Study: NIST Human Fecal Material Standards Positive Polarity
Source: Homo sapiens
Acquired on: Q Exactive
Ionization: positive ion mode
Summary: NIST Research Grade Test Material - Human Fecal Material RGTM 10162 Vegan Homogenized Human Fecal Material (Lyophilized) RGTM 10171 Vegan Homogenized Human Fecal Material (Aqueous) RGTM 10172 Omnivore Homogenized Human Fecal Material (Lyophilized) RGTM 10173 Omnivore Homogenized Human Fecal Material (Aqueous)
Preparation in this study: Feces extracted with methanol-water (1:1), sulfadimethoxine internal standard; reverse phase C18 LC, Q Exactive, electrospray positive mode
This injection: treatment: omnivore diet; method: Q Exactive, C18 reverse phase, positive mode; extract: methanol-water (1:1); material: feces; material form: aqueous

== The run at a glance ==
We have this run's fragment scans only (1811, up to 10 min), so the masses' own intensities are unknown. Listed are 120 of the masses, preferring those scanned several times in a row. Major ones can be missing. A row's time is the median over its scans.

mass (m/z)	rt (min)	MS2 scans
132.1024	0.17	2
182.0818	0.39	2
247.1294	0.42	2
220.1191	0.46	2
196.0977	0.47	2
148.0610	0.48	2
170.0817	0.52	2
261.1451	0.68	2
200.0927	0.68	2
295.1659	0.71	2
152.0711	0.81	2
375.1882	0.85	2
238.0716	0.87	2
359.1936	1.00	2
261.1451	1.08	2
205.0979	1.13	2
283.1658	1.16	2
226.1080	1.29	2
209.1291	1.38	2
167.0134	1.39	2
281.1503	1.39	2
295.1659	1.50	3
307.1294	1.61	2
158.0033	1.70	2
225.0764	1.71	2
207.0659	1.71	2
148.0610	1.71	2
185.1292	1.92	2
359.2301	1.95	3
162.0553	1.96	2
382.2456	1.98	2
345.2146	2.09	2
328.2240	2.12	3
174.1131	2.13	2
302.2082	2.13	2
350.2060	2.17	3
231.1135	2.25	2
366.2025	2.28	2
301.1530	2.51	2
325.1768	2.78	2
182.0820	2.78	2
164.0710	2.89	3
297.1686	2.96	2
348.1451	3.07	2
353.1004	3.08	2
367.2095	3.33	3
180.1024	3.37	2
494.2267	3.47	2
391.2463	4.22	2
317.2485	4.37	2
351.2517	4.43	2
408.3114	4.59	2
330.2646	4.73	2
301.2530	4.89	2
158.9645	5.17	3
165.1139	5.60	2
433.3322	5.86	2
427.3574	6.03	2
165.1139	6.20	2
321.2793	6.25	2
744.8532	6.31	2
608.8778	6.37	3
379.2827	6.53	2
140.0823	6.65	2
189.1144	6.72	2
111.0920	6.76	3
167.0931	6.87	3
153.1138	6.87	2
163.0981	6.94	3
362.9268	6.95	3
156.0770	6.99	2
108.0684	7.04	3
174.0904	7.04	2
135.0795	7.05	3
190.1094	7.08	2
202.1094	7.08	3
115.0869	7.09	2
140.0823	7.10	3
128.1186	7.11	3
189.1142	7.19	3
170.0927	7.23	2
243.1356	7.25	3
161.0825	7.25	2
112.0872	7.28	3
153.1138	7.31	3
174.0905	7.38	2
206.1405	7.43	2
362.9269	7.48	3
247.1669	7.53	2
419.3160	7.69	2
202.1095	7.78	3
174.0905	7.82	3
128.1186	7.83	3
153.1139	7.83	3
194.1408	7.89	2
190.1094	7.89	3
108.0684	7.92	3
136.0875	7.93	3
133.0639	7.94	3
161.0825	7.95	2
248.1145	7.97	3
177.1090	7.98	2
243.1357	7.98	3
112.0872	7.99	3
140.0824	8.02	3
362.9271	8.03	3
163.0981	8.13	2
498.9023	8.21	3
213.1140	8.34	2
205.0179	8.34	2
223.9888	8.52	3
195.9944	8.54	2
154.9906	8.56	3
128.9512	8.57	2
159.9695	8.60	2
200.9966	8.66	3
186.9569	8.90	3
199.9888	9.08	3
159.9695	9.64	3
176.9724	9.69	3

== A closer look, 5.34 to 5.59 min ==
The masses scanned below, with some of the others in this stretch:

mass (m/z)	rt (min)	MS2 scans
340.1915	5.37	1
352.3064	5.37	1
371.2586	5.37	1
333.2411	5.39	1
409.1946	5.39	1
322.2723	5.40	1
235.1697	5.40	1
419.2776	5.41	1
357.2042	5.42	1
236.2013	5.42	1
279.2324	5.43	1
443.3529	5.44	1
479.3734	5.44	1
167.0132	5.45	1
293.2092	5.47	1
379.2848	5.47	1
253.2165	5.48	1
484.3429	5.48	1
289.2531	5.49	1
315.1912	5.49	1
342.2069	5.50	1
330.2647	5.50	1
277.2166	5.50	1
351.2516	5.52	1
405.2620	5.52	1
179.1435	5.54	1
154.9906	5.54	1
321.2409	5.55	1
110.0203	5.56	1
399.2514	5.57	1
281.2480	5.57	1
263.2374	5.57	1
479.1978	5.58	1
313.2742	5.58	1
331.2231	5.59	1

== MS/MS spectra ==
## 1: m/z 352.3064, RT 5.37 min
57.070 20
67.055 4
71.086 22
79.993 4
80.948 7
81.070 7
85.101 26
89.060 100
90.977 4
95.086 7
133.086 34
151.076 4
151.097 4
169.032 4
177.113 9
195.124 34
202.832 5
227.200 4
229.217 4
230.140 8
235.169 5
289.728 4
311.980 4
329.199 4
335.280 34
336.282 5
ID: [M+NH4]+ of C18H38O5; a weak lead is 2-[2-[2-(2-decoxyethoxy)ethoxy]ethoxy]ethanol, CCCCCCCCCCOCCOCCOCCOCCO or something close to it. (p = 0.60) Likely class: Organooxygen compounds.

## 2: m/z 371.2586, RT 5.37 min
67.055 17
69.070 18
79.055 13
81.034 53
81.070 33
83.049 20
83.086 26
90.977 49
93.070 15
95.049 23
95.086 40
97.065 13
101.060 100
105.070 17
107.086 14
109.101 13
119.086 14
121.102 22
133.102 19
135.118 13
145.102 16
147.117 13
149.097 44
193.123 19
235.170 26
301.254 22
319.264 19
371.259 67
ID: Composition C24H35O3+; not identified further. (p = 0.98)

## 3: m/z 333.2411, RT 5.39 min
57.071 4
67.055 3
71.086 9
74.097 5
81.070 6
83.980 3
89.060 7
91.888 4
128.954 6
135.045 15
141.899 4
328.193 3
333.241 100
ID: Tentative composition C19H34NaO3+.

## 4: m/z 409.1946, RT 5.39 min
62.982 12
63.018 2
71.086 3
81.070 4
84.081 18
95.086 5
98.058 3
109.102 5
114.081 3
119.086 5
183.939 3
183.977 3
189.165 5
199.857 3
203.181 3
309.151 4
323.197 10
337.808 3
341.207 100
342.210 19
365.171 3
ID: Low-mass fragments fit 119.086 C9H11+, 109.102 C8H13+, 84.081 C5H10N+. Possible markers: 84.081 (lysine or pipecolate immonium).

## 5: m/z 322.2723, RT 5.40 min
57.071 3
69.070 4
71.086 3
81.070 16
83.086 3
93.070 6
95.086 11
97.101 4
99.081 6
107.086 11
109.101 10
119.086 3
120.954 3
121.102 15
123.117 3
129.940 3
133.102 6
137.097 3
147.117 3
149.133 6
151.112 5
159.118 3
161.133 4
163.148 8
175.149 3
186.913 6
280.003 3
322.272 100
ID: Composition C18H37NNaO2+; not identified further. Another ion of the same compound would help confirm this. (p = 0.96)

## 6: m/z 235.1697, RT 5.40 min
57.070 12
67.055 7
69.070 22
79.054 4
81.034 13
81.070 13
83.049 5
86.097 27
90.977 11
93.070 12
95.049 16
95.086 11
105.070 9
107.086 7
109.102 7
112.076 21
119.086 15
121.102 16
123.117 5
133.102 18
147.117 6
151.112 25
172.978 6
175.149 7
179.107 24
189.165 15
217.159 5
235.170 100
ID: Precursor loses H2O to 217.159, CH2O2 to 189.165, C4H8 to 179.107, C2H4O2 to 175.149. Low-mass fragments fit 151.112 C10H15O+, 133.102 C10H13+, 95.049 C6H7O+, 86.097 C5H12N+, 69.070 C5H9+. Possible markers: 86.097 (leucine or isoleucine immonium).

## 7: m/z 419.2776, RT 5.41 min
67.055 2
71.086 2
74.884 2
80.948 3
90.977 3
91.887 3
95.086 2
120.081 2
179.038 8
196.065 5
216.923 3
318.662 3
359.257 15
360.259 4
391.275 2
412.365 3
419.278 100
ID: Precursor loses C2H4O2 to 359.257. Low-mass fragments fit 120.081 C8H10N+, 95.086 C7H11+, 71.086 C5H11+, 67.055 C5H7+. Possible markers: 120.081 (phenylalanine immonium).

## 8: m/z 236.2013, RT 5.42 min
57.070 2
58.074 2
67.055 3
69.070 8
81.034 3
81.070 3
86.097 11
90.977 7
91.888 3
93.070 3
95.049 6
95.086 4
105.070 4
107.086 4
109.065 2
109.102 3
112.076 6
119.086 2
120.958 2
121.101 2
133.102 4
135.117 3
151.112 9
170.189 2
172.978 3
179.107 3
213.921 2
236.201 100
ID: Likely the lipid FA 10:2 amide of piperidine (C15H25NO, [M+H]+). (p = 0.80)

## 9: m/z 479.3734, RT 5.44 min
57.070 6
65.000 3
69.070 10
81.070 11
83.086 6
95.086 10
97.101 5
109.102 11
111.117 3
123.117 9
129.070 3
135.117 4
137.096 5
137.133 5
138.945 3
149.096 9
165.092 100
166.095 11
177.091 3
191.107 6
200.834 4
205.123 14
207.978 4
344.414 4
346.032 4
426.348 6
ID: [M+H]+ of C29H50O5; a weak lead is Cc1c(C)c2c(c(C)c1O)CCC(C)(CCCC(C)CCCC(C)(O)CCC(O)C(C)(C)O)O2 or something close to it. (p = 0.51). Likely class: Prenol lipids.
Possible structures for C29H50O5 [M+H]+ (probability): Cc1c(C)c2c(c(C)c1O)CCC(C)(CCCC(C)CCCC(C)(O)CCC(O)C(C)(C)O)O2, p=0.11; CCC(O)C(O)CCC(C)(O)CCCC(C)CCCC1(C)CCc2c(C)c(O)c(C)c(C)c2O1, p=0.06; Cc1c(C)c2c(c(C)c1O)CCC(C)(CCCC(CO)CCCC(CO)CCCC(C)CO)O2, p=0.04; something else, p=0.79

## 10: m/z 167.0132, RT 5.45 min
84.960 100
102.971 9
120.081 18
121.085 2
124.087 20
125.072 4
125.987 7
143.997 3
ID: Reads as calcium adduct ion (CaC5H7N2O2+). (p = 0.89)

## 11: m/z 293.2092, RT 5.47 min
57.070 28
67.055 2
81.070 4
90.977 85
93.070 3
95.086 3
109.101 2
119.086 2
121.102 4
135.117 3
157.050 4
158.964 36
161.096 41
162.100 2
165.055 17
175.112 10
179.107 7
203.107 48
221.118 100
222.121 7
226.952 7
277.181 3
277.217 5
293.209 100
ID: Composition C16H30NaO3+; not identified further. Another ion of the same compound would help confirm this. Some main peaks are unassigned, so the spectrum may be mixed.

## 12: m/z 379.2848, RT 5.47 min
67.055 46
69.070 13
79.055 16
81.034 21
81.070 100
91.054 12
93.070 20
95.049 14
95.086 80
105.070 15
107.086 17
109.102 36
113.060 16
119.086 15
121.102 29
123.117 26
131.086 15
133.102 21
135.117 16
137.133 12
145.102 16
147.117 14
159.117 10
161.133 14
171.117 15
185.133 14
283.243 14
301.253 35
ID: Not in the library, but it fragments like MG 18:3 offset by +26.0157 = +C2H2. 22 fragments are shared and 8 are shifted. Likely C23H38O4, observed as [M+H]+. The scaffold is a hypothesis.

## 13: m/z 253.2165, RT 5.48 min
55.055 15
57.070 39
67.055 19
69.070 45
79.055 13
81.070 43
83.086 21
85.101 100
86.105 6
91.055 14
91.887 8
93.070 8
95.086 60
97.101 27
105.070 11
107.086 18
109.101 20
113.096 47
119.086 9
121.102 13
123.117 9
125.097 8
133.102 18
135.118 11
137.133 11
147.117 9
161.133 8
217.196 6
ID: Composition C16H29O2+; not identified further. (p = 1.00) Likely class: Fatty Acyls.

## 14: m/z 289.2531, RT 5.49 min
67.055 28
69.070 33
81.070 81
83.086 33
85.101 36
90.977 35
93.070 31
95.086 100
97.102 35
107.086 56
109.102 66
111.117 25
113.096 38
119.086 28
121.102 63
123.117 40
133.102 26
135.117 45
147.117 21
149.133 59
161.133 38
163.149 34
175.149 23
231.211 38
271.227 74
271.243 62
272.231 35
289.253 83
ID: Fragment formulas: 95.086 C7H11+, 81.070 C6H9+. Composition C20H33O+; not identified further. (p = 1.00)

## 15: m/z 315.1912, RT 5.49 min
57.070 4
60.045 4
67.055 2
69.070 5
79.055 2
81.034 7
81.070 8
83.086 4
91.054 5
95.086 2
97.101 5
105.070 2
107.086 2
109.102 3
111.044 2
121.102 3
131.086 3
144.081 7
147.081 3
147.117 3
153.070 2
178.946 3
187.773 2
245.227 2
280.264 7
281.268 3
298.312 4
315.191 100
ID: Formula candidates: C15H27N2O5+ 0.09. Low-mass fragments fit 144.081 C10H10N+, 91.054 C7H7+, 81.070 C6H9+, 81.034 C5H5O+, 69.070 C5H9+. Possible markers: 91.054 (benzyl or tropylium).

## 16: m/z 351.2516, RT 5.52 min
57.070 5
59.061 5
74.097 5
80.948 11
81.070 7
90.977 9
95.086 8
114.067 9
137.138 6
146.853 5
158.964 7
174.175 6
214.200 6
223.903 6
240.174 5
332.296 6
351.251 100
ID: Tentative composition C19H36NaO4+. This scan alone may not settle the call.

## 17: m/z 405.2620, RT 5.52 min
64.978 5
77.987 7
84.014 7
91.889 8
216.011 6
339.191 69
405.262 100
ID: Composition C22H38NaO5+; not identified further. Another ion of the same compound would help confirm this.

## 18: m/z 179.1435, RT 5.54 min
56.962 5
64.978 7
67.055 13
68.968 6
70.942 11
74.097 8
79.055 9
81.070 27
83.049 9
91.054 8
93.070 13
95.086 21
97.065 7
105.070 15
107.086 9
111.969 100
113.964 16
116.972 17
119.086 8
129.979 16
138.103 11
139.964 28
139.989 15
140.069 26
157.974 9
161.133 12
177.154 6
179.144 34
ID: Composition C12H19O+; not identified further. Some main peaks are unassigned, so the spectrum may be mixed.

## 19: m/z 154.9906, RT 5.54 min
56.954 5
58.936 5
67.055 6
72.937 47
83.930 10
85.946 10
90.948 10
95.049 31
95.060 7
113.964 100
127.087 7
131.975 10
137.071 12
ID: Likely inorganic or metal-containing ion. (p = 0.80)

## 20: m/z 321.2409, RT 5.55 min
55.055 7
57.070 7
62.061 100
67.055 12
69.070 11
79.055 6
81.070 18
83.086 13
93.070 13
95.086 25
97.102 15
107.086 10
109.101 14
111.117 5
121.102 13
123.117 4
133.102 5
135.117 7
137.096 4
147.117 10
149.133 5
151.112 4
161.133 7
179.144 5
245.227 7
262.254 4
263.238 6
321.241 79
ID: Composition C18H34NaO3+; not identified further. (p = 0.91).
Possible structures for C18H34O3 [M+Na]+ (probability): FA 18:1+1O, CCCCCCCCC1OC1CCCCCCCC(=O)O, p=0.28; something else, p=0.72

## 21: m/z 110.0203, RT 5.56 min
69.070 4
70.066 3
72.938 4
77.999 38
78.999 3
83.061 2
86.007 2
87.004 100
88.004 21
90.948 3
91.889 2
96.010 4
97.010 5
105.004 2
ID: Likely inorganic or metal-containing ion. (p = 0.91)

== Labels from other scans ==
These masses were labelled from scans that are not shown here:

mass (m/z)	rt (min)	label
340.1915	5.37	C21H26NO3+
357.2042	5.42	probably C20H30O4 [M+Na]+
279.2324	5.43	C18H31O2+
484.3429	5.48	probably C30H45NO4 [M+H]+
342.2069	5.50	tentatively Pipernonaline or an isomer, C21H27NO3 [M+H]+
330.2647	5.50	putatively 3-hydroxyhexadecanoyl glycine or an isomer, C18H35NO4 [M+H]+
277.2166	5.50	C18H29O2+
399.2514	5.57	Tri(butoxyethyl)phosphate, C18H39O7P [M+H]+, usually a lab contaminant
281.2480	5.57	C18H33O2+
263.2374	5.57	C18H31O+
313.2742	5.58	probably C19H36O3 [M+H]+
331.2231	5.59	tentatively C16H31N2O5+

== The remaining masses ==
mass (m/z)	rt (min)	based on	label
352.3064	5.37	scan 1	tentatively 2-[2-[2-(2-decoxyethoxy)ethoxy]ethoxy]ethanol or an isomer, C18H38O5 [M+NH4]+, usually a lab contaminant
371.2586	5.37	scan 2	C24H35O3+
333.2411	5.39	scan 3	tentatively C19H34NaO3+
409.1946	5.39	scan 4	not assigned
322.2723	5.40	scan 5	probably C18H37NNaO2+
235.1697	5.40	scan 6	not assigned
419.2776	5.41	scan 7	not assigned
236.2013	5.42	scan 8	likely FA 10:2 amide of piperidine, C15H25NO [M+H]+
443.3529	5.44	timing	probably [M+H-2H2O]+ of the molecule that gives 479.3734 (C29H50O5)
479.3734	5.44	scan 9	tentatively Cc1c(C)c2c(c(C)c1O)CCC(C)(CCCC(C)CCCC(C)(O)CCC(O)C(C)(C)O)O2 or an isomer, C29H50O5 [M+H]+
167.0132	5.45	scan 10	probably a calcium adduct ion
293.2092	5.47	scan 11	probably C16H30NaO3+ (the spectrum may be mixed)
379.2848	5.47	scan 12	probably C23H38O4 [M+H]+
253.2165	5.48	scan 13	C16H29O2+
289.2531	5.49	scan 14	C20H33O+
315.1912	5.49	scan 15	not assigned
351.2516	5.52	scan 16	tentatively C19H36NaO4+
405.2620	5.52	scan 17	probably C22H38NaO5+
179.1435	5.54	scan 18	probably C12H19O+ (the spectrum may be mixed)
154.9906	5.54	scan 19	probably an inorganic or metal-containing ion
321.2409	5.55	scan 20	C18H34NaO3+
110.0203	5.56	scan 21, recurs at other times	probably an inorganic or metal-containing ion (perhaps background, or a peak's tail)
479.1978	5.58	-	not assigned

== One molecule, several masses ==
- At 5.44 min, 2 masses probably come from one molecule, tentatively Cc1c(C)c2c(c(C)c1O)CCC(C)(CCCC(C)CCCC(C)(O)CCC(O)C(C)(C)O)O2 or an isomer (C29H50O5): 479.3734 [M+H]+ and 443.3529 [M+H-2H2O]+.